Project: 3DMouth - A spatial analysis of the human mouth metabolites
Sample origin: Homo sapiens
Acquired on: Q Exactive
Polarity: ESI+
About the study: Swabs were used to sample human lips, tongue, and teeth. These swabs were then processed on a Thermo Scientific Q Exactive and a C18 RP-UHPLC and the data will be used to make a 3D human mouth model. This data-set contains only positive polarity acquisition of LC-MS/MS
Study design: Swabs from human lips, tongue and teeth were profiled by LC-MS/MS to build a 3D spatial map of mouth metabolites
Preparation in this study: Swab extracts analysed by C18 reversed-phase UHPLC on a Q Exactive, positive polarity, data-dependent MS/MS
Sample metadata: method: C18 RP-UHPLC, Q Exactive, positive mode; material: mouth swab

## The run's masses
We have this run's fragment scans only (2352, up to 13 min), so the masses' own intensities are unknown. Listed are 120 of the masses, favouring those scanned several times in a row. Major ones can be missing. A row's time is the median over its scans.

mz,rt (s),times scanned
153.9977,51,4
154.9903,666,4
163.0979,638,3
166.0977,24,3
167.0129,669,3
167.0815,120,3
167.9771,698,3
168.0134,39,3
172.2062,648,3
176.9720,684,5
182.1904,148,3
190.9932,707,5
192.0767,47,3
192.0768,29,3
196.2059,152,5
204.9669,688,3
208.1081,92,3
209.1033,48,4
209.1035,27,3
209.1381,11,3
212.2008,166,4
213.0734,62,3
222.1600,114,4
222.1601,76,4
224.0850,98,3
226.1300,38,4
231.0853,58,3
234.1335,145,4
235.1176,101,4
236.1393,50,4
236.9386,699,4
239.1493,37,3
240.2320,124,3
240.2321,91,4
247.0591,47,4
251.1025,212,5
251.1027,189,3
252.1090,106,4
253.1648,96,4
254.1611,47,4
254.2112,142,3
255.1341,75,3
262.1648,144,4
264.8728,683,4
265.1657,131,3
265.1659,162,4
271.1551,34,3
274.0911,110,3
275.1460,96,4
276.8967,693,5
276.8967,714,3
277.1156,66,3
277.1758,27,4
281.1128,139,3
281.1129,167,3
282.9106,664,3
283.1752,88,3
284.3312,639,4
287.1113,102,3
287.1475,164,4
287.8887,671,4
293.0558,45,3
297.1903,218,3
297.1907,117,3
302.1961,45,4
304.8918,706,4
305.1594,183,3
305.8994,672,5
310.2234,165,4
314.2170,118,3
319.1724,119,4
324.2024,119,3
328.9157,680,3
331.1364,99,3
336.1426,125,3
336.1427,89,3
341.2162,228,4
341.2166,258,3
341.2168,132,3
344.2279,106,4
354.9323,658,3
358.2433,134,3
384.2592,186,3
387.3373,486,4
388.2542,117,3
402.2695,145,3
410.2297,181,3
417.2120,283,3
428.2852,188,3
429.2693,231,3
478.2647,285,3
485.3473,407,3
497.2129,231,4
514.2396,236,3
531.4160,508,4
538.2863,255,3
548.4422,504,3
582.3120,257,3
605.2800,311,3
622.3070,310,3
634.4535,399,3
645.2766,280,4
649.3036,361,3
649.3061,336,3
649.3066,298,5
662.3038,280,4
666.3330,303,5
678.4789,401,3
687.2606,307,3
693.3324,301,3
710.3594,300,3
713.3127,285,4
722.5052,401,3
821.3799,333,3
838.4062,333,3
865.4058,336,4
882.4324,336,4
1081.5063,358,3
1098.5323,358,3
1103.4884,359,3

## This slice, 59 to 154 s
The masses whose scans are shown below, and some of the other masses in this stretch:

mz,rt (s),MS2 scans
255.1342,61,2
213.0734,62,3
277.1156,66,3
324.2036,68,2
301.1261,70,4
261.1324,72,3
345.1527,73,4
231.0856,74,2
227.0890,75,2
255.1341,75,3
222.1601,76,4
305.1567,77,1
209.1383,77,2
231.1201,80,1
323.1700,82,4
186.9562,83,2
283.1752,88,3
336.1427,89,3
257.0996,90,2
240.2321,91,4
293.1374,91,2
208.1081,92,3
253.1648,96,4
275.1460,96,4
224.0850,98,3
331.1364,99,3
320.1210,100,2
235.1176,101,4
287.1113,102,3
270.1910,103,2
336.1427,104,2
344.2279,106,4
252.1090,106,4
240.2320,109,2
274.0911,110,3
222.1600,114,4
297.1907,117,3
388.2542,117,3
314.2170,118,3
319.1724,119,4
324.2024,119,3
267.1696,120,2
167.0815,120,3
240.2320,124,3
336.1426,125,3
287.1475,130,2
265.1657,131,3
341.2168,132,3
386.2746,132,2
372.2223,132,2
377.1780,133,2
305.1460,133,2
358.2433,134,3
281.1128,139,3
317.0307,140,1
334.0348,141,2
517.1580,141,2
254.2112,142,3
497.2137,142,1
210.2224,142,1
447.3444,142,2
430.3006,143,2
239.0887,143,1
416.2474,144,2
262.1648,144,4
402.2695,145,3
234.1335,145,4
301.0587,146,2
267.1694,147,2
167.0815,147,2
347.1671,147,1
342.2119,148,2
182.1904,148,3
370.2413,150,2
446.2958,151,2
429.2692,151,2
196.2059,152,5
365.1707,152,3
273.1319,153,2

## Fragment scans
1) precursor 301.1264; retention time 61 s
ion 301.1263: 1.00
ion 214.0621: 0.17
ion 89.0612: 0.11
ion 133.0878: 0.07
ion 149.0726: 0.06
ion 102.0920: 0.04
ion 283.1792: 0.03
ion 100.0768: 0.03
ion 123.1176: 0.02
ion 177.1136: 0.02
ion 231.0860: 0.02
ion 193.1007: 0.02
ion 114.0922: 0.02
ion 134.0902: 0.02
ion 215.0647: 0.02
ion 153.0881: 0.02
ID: Likely formula C13H18N4O3 ([M+Na]+, ion C13H18N4NaO3+). Another ion of the same compound would help confirm this. Estimated probability 0.76.
Assigned peaks:
- 301.1263 precursor
- 214.0621 C11H8N3O2+
- 153.0881 C7H14NaO2+
- 149.0726 C8H9N2O+
- 123.1176 C9H15+
- 114.0922 C6H12NO+
- 102.0920 C5H12NO+
- 100.0768 C5H10NO+

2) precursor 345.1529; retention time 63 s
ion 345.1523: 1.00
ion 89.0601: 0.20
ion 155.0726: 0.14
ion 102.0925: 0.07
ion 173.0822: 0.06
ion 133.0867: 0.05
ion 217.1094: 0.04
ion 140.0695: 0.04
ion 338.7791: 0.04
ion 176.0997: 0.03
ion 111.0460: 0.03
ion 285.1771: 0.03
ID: Ion formula C16H25O8+; adduct and structure open. A better scan would help confirm this. Estimated probability 0.92.
Assigned peaks:
- 345.1523 precursor
- 217.1094 C10H17O5+
- 111.0460 C6H7O2+
- 89.0601 C4H9O2+

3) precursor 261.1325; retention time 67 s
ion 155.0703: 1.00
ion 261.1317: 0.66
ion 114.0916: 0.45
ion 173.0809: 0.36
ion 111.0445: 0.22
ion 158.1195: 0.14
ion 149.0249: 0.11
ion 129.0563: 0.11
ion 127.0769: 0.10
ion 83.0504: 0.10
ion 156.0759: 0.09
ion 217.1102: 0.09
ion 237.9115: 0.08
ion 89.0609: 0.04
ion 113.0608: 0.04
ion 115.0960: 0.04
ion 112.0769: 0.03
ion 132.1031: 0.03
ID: Likely magnesium adduct ion: MgC12H19N3O2+. Estimated probability 0.65.

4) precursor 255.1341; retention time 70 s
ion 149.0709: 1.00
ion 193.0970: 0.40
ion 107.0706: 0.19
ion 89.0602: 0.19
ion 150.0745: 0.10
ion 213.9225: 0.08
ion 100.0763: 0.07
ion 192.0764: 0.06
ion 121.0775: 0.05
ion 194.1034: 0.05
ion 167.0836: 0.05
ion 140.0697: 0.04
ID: Tentatively Cc1ccc(NC(=O)OCCOCCO)cc1N or a related isomer (C12H18N2O4, [M+H]+). Estimated probability 0.51. Likely class: Benzene and substituted derivatives.
Assigned peaks:
- 193.0970 C10H13N2O2+ (loss of C2H6O2)
- 167.0836 C8H11N2O2+ (loss of C4H8O2)
- 149.0709 C8H9N2O+
- 140.0697 C7H10NO2+
- 121.0775 C7H9N2+
- 107.0706 C4H11O3+
- 100.0763 C5H10NO+
- 89.0602 C4H9O2+
Chance of each structure for C12H18N2O4 [M+H]+:
- Cc1ccc(NC(=O)OCCOCCO)cc1N (39%)
- Cc1ccc(N)cc1NC(=O)OCCOCCO (21%)
- Cc1c(N)cccc1NC(=O)OCCOCCO (15%)
- not listed (25%)

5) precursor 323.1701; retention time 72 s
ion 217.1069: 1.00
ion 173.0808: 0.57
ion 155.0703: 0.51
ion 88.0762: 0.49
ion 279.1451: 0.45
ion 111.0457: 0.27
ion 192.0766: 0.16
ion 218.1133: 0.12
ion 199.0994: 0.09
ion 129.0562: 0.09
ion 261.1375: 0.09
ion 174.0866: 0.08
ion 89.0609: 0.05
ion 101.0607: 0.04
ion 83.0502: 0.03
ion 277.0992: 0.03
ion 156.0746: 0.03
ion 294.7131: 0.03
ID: Tentative composition C14H27O8+. Estimated probability 0.89.
Assigned peaks:
- 279.1451 C12H23O7+ (loss of C2H4O)
- 217.1069 C10H17O5+
- 129.0562 C6H9O3+
- 111.0457 C6H7O2+
- 89.0609 C4H9O2+

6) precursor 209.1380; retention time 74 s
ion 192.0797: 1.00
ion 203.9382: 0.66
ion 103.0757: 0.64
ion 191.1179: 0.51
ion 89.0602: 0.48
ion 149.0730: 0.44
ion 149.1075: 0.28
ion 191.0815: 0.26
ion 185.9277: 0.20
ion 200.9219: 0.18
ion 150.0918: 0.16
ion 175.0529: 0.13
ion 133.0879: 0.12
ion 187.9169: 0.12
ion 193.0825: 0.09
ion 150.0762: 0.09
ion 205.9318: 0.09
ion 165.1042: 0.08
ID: Ion formula C9H21O5+; adduct and structure open. A better scan would help confirm this. Some main peaks are unassigned, so the spectrum may be mixed.

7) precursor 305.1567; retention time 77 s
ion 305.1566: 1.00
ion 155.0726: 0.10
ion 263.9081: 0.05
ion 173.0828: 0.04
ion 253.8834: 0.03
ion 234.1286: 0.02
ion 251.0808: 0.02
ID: Tentative composition C12H26NaO7+. A better scan would help confirm this.

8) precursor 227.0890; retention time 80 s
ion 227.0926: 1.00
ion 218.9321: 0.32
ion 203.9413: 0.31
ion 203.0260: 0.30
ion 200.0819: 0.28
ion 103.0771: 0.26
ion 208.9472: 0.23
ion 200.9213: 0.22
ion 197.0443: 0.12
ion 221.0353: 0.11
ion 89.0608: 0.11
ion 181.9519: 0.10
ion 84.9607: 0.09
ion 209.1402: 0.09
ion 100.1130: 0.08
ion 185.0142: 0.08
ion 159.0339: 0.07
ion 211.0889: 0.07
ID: Likely inorganic or metal-containing ion. A better scan would help confirm this. Estimated probability 0.78.

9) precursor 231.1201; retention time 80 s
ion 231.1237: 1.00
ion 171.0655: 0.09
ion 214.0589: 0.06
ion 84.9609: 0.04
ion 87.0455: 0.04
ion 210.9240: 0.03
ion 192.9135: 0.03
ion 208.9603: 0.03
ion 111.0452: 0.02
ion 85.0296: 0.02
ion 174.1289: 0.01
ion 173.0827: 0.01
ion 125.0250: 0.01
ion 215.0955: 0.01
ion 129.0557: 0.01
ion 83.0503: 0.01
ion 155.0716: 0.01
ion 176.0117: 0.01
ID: Tentative composition C9H20NaO5+. A better scan would help confirm this.

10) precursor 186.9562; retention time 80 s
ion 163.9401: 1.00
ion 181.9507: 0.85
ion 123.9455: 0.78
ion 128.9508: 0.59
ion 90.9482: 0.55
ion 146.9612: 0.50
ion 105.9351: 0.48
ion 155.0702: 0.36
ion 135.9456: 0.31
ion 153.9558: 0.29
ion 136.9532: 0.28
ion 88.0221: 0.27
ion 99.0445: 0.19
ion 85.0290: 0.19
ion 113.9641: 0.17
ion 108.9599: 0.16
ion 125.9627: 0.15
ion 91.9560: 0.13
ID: Likely inorganic or metal-containing ion. Estimated probability 0.80.

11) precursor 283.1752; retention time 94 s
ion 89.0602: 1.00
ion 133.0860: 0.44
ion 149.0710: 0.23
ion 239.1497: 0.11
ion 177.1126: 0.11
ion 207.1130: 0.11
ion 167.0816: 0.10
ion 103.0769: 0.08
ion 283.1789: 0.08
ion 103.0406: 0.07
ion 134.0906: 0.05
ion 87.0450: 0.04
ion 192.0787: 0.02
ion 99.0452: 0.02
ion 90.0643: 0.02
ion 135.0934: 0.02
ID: Level 3: C12H26O7 | [M+H]+ | Hexaethylene glycol or isomer | C(O)COCCOCCOCCOCCOCCO. Class: Organic oxygen compounds / Organooxygen compounds.
Assigned peaks:
- 283.1789 precursor
- 239.1497 C10H23O6+ (loss of C2H4O)
- 177.1126 C8H17O4+
- 89.0602 C4H9O2+
- 87.0450 C4H7O2+

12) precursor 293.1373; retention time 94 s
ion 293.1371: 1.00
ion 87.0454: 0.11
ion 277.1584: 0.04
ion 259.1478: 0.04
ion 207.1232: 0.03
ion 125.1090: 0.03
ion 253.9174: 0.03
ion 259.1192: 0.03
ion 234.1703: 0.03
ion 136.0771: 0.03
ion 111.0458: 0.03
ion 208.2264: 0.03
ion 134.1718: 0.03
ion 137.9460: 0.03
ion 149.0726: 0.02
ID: Ion formula C12H17N6O3+; adduct and structure open. Another ion of the same compound would help confirm this. Estimated probability 0.93.
Assigned peaks:
- 293.1371 precursor
- 207.1232 C10H15N4O+ (loss of C2H2N2O2)
- 149.0726 C8H9N2O+
- 136.0771 C8H10NO+
- 125.1090 C7H13N2+
- 111.0458 C6H7O2+
- 87.0454 C4H7O2+

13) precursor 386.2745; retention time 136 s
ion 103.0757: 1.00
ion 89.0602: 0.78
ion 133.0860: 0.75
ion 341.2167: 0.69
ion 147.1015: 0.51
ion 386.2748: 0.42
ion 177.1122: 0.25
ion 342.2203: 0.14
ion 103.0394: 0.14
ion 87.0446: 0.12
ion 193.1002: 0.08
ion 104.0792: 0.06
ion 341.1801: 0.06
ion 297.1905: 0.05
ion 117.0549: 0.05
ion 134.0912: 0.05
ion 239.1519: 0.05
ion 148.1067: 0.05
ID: Tentative composition C17H40NO8+. Estimated probability 0.59.
Assigned peaks:
- 386.2748 precursor
- 341.2167 C15H33O8+ (loss of C2H7N)
- 297.1905 C13H29O7+ (loss of C4H11NO)
- 239.1519 C10H23O6+
- 177.1122 C8H17O4+
- 147.1015 C7H15O3+
- 117.0549 C5H9O3+
- 103.0757 C5H11O2+
- 103.0394 C4H7O3+
- 89.0602 C4H9O2+
- 87.0446 C4H7O2+

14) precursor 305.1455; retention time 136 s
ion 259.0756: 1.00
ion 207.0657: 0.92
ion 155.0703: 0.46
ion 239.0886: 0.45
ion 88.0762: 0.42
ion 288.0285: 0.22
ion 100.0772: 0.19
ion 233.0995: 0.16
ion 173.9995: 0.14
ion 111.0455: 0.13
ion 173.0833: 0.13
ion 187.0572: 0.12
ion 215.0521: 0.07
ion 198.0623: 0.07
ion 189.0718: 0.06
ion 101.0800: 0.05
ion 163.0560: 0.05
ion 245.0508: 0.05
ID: Likely formula C14H22N2O4 ([M+Na]+, ion C14H22N2NaO4+). Another ion of the same compound would help confirm this. Estimated probability 0.91.
Assigned peaks:
- 163.0560 C13H7+
- 111.0455 C6H7O2+
- 100.0772 C5H10NO+
- 88.0762 C4H10NO+

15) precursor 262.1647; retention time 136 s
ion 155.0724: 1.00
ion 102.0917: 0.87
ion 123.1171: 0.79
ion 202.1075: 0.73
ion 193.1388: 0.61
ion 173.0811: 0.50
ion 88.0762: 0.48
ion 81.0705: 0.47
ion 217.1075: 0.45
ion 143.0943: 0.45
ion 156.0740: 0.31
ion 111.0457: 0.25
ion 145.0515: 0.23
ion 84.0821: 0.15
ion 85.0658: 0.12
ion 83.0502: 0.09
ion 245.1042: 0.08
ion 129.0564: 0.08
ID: Likely formula C12H23NO5 ([M+H]+, ion C12H24NO5+). A better scan would help confirm this. Estimated probability 0.77.
Assigned peaks:
- 217.1075 C10H17O5+ (loss of C2H7N)
- 202.1075 C9H16NO4+ (loss of C3H8O)
- 145.0515 C6H9O4+
- 129.0564 C6H9O3+
- 123.1171 C9H15+
- 111.0457 C6H7O2+
- 102.0917 C5H12NO+
- 88.0762 C4H10NO+
- 85.0658 C5H9O+
- 84.0821 C5H10N+
- 83.0502 C5H7O+
- 81.0705 C6H9+

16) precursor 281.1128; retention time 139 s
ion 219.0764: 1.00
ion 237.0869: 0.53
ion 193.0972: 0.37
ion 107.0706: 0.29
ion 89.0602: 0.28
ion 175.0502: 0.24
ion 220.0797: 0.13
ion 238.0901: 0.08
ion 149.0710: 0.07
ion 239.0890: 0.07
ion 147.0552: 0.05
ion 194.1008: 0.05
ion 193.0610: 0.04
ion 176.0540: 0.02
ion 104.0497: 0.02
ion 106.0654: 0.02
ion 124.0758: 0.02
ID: Tentative composition C13H17N2O5+. Another ion of the same compound would help confirm this. Estimated probability 0.62.
Assigned peaks:
- 237.0869 C11H13N2O4+ (loss of C2H4O)
- 219.0764 C11H11N2O3+ (loss of C2H6O2)
- 193.0972 C10H13N2O2+ (loss of C3H4O3)
- 175.0502 C9H7N2O2+
- 149.0710 C8H9N2O+
- 147.0552 C8H7N2O+
- 107.0706 C4H11O3+
- 89.0602 C4H9O2+

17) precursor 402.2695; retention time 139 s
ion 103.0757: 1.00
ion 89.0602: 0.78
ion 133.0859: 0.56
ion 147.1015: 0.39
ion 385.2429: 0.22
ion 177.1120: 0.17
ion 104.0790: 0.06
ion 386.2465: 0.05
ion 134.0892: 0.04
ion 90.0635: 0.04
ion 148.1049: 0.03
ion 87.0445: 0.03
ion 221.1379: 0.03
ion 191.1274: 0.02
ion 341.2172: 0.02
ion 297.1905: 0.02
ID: Likely COCCOCCOCCOCCOCCOCCOCCOCCO (C17H36O9, [M+NH4]+). Estimated probability 0.77.
Assigned peaks:
- 385.2429 C17H37O9+ (loss of NH3)
- 177.1120 C8H17O4+
- 147.1015 C7H15O3+ (*CCOCCOCCOC)
- 103.0757 C5H11O2+ (*CCOCCOC)
- 89.0602 C4H9O2+
Chance of each structure for C17H36O9 [M+NH4]+:
- COCCOCCOCCOCCOCCOCCOCCOCCO (77%)
- not listed (23%)

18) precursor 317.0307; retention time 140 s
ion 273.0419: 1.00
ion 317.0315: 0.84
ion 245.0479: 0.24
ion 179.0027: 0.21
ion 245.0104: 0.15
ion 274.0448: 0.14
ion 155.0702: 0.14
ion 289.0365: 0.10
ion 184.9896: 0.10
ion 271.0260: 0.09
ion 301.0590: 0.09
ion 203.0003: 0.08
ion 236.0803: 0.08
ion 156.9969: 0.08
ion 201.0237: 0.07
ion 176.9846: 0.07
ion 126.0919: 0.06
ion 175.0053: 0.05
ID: Formula candidates: C12H13O8S+ 0.33. Precursor loses CO to 289.0365, CO2 to 273.0419.

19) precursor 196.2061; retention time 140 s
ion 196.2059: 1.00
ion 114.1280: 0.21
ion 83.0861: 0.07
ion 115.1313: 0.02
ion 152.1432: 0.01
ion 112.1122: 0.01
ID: Likely N,N-Dicyclohexylmethylamine, CN(C1CCCCC1)C1CCCCC1 (C13H25N, [M+H]+). Estimated probability 0.88. Likely class: Organonitrogen compounds.
Assigned peaks:
- 196.2059 precursor
- 152.1432 C10H18N+ (loss of C3H8)
- 114.1280 C7H16N+ (*N(C)C1CCCCC1)
- 83.0861 C6H11+ (*C1CCCCC1)
Chance of each structure for C13H25N [M+H]+:
- N,N-Dicyclohexylmethylamine, CN(C1CCCCC1)C1CCCCC1 (88%)
- N-hept-6-enylcyclohexanamine, C=CCCCCCNC1CCCCC1 (5%)
- not listed (7%)

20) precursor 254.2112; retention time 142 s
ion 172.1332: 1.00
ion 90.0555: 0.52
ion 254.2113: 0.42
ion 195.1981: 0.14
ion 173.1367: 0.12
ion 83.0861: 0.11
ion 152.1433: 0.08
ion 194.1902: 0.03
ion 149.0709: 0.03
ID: Tentative composition C15H28NO2+. Estimated probability 0.55.
Assigned peaks:
- 254.2113 precursor
- 172.1332 C9H18NO2+ (loss of C6H10)
- 152.1433 C10H18N+
- 90.0555 C3H8NO2+
- 83.0861 C6H11+

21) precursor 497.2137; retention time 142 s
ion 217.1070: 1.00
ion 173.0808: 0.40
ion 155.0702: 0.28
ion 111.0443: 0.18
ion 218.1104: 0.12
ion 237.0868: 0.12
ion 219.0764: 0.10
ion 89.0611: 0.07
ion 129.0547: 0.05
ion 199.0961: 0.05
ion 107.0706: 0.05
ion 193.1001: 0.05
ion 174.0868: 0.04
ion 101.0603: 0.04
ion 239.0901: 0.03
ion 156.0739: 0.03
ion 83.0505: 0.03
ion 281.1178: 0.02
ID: Likely magnesium adduct ion: MgC17H37N4O9S+. A better scan would help confirm this. Estimated probability 0.69.

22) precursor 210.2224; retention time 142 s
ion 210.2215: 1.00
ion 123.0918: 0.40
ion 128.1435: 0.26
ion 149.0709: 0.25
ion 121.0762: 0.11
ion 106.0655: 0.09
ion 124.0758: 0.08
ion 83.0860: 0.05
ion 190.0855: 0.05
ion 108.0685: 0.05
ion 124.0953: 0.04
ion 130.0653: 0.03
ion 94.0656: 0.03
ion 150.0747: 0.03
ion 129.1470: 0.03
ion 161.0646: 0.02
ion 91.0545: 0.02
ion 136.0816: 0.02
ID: Ion formula C14H28N+; adduct and structure open.

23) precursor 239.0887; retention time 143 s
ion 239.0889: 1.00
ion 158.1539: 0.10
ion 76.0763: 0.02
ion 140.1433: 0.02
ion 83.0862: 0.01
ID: Ion formula C10H16NaO5+; adduct and structure open. Another ion of the same compound would help confirm this.

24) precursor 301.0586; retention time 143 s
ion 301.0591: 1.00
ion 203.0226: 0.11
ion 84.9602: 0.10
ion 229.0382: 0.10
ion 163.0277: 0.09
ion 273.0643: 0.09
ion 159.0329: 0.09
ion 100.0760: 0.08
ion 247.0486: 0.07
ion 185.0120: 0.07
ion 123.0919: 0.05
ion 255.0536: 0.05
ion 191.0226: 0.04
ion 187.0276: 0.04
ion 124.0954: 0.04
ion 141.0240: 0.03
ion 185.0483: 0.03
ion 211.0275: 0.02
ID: Likely metal adduct ion. Estimated probability 0.79.

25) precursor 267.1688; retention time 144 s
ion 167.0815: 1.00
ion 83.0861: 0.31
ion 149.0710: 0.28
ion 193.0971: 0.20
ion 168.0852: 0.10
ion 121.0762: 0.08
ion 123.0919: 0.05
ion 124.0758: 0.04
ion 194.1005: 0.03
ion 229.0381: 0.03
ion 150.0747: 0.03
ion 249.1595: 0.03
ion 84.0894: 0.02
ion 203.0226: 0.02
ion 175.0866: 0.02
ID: Tentative composition C14H23N2O3+. Estimated probability 0.86.
Assigned peaks:
- 193.0971 C10H13N2O2+ (loss of C4H10O)
- 167.0815 C8H11N2O2+
- 149.0710 C8H9N2O+
- 123.0919 C7H11N2+
- 121.0762 C7H9N2+
- 83.0861 C6H11+

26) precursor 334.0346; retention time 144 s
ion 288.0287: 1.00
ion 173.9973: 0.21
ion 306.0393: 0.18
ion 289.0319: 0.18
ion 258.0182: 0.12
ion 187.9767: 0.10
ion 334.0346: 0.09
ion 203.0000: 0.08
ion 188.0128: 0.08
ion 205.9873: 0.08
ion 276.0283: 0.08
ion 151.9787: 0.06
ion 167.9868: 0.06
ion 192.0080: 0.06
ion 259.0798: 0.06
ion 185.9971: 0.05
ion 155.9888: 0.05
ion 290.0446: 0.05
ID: Likely iron adduct ion: FeC11H18O8+. Estimated probability 0.80.

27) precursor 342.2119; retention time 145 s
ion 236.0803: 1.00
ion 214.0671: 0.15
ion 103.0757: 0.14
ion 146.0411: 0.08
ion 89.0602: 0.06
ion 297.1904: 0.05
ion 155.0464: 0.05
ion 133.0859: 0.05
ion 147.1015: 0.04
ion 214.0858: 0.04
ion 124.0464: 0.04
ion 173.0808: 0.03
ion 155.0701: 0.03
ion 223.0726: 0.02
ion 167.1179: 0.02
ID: Tentative composition C14H32NO8+. A better scan would help confirm this. Some main peaks are unassigned, so the spectrum may be mixed.

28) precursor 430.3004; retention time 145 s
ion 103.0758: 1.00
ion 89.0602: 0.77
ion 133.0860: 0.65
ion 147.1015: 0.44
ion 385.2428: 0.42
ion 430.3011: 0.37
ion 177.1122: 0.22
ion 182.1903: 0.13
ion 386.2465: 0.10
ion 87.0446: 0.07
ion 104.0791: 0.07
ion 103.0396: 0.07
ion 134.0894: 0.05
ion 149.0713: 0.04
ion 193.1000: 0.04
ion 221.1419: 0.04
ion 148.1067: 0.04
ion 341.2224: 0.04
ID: Precursor loses C2H7N to 385.2428. By mass alone: 89.0602 C4H9O2+, 87.0446 C4H7O2+. Often a marker: 89.0602 (polyethylene glycol unit); isomers are possible.

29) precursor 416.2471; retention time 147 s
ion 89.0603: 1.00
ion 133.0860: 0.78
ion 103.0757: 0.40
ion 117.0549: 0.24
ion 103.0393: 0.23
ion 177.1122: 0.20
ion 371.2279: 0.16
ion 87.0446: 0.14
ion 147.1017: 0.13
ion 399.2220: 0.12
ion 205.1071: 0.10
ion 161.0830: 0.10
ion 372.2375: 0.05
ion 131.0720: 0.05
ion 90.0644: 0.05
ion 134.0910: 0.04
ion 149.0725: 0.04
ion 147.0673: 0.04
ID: Tentatively COC(=O)COCCOCCOCCOCCOCCOCCOCCO or a related isomer (C17H34O10, [M+NH4]+). Estimated probability 0.50.
Assigned peaks:
- 399.2220 C17H35O10+ (loss of NH3)
- 371.2279 C16H35O9+ (loss of CH3NO)
- 205.1071 C9H17O5+
- 177.1122 C8H17O4+
- 161.0830 C7H13O4+
- 147.1017 C7H15O3+
- 147.0673 C6H11O4+
- 131.0720 C6H11O3+
- 117.0549 C5H9O3+
- 103.0757 C5H11O2+
- 103.0393 C4H7O3+
- 89.0603 C4H9O2+
- 87.0446 C4H7O2+

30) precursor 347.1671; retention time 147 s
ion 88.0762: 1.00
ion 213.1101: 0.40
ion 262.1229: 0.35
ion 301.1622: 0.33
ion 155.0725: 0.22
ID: Tentative composition C14H28NaO8+. Another ion of the same compound would help confirm this.

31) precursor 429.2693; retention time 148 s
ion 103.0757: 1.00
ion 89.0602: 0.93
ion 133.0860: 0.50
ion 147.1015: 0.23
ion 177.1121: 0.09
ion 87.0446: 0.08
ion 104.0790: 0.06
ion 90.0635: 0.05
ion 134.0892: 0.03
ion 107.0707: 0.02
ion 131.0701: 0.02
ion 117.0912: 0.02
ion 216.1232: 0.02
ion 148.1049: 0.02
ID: Likely nonaethylene glycol monomethyl ether, COCCOCCOCCOCCOCCOCCOCCOCCOCCO (C19H40O10, [M+H]+). Estimated probability 0.76. Likely class: Organooxygen compounds.
Assigned peaks:
- 177.1121 C8H17O4+
- 147.1015 C7H15O3+ (*CCOCCOCCOC)
- 103.0757 C5H11O2+ (*CCOCCOC)
- 89.0602 C4H9O2+
- 87.0446 C4H7O2+
Chance of each structure for C19H40O10 [M+H]+:
- nonaethylene glycol monomethyl ether, COCCOCCOCCOCCOCCOCCOCCOCCOCCO (76%)
- not listed (24%)

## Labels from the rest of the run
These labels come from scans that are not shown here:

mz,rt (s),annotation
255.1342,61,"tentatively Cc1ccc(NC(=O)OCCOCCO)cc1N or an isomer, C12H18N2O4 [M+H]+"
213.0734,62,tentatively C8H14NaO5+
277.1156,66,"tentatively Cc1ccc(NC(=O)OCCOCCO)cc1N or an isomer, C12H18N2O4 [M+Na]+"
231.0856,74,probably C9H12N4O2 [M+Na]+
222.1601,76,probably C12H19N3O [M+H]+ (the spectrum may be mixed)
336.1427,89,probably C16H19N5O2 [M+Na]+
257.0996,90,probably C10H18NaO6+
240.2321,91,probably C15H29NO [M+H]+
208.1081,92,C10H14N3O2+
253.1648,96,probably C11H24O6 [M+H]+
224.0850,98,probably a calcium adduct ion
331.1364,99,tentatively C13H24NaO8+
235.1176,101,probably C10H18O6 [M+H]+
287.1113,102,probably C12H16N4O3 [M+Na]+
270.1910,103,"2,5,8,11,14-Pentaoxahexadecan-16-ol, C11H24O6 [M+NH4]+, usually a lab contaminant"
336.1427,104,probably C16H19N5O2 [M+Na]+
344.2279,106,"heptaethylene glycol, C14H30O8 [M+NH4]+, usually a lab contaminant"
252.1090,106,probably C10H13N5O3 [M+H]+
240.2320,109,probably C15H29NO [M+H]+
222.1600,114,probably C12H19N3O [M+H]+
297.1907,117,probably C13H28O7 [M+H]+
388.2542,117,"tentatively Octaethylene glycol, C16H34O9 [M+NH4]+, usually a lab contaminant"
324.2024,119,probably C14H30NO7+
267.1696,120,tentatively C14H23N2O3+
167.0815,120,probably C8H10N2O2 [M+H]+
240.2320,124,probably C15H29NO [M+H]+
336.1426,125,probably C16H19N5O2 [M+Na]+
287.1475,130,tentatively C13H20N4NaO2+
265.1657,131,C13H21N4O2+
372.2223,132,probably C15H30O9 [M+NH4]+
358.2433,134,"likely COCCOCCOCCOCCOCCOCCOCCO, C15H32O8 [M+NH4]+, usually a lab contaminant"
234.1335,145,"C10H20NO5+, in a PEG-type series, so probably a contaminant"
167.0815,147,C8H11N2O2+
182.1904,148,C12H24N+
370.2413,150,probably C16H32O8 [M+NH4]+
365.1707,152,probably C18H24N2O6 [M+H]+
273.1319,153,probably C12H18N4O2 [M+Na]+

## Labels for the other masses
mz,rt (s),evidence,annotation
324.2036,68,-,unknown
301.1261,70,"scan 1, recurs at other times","probably C13H18N4O3 [M+Na]+ (perhaps background, or a peak's tail)"
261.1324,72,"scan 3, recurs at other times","probably a magnesium adduct ion (perhaps background, or a peak's tail)"
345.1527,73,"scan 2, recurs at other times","probably C16H25O8+ (perhaps background, or a peak's tail)"
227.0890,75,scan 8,probably an inorganic or metal-containing ion
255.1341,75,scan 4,"tentatively Cc1ccc(NC(=O)OCCOCCO)cc1N or an isomer, C12H18N2O4 [M+H]+"
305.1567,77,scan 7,tentatively C12H26NaO7+
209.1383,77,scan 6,probably C9H21O5+ (the spectrum may be mixed)
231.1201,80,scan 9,tentatively C9H20NaO5+
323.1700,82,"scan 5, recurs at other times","tentatively C14H27O8+ (perhaps background, or a peak's tail)"
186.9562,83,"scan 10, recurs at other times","probably an inorganic or metal-containing ion (perhaps background, or a peak's tail)"
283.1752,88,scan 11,"tentatively Hexaethylene glycol or an isomer, C12H26O7 [M+H]+, usually a lab contaminant"
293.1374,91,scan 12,probably C12H17N6O3+
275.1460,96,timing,probably [M+Na]+ of the molecule that gives 253.1648 (C11H24O6)
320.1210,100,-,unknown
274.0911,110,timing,probably [M+Na]+ of the molecule that gives 252.1090 (C10H13N5O3)
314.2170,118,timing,probably [M+NH4]+ of the molecule that gives 297.1907 (C13H28O7)
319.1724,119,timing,probably [M+Na]+ of the molecule that gives 297.1907 (C13H28O7)
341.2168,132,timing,"probably [M+H]+ of the molecule that gives 358.2433 (likely COCCOCCOCCOCCOCCOCCOCCO), usually a lab contaminant"
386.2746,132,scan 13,"tentatively C17H40NO8+, in a PEG-type series, so probably a contaminant"
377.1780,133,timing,probably [M+Na]+ of the molecule that gives 372.2223 (C15H30O9)
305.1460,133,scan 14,probably C14H22N2O4 [M+Na]+
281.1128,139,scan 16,tentatively C13H17N2O5+
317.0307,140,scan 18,unknown
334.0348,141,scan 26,probably an iron adduct ion
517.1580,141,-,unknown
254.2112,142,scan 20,tentatively C15H28NO2+
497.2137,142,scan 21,probably a magnesium adduct ion
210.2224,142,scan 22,probably C14H28N+
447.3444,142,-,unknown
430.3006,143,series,"probably a PEG-type polymer or detergent, in a series with steps of C2H4O"
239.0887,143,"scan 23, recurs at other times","probably C10H16NaO5+ (perhaps background, or a peak's tail)"
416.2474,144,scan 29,"tentatively COC(=O)COCCOCCOCCOCCOCCOCCOCCO or an isomer, C17H34O10 [M+NH4]+, usually a lab contaminant"
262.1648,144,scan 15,"probably C12H23NO5 [M+H]+, in a PEG-type series, so probably a contaminant"
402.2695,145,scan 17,"likely COCCOCCOCCOCCOCCOCCOCCOCCO, C17H36O9 [M+NH4]+, usually a lab contaminant"
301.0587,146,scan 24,probably a metal adduct ion
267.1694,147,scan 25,tentatively C14H23N2O3+
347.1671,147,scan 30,tentatively C14H28NaO8+
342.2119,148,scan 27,"tentatively C14H32NO8+ (the spectrum may be mixed), in a PEG-type series, so probably a contaminant"
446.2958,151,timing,"probably [M+NH4]+ of the molecule that gives 429.2692 (likely nonaethylene glycol monomethyl ether), usually a lab contaminant"
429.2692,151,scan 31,"likely nonaethylene glycol monomethyl ether, C19H40O10 [M+H]+, usually a lab contaminant"
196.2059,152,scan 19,"likely N,N-Dicyclohexylmethylamine, C13H25N [M+H]+, usually a lab contaminant"

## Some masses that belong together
- At 96 s, 2 masses probably come from one molecule, C11H24O6: 253.1648 [M+H]+ and 275.1460 [M+Na]+.
- At 106 s, 2 masses probably come from one molecule, C10H13N5O3: 252.1090 [M+H]+ and 274.0911 [M+Na]+.
- At 117 s, 3 masses probably come from one molecule, C13H28O7: 297.1907 [M+H]+, 319.1724 [M+Na]+ and 314.2170 [M+NH4]+.
- At 132 s, 2 masses probably come from one molecule, C15H30O9: 372.2223 [M+NH4]+ and 377.1780 [M+Na]+.
- At 134 s, 2 masses probably come from one molecule, likely COCCOCCOCCOCCOCCOCCOCCO (C15H32O8), usually a lab contaminant: 358.2433 [M+NH4]+ and 341.2168 [M+H]+.
- At 151 s, 2 masses probably come from one molecule, likely nonaethylene glycol monomethyl ether (C19H40O10), usually a lab contaminant: 429.2692 [M+H]+ and 446.2958 [M+NH4]+.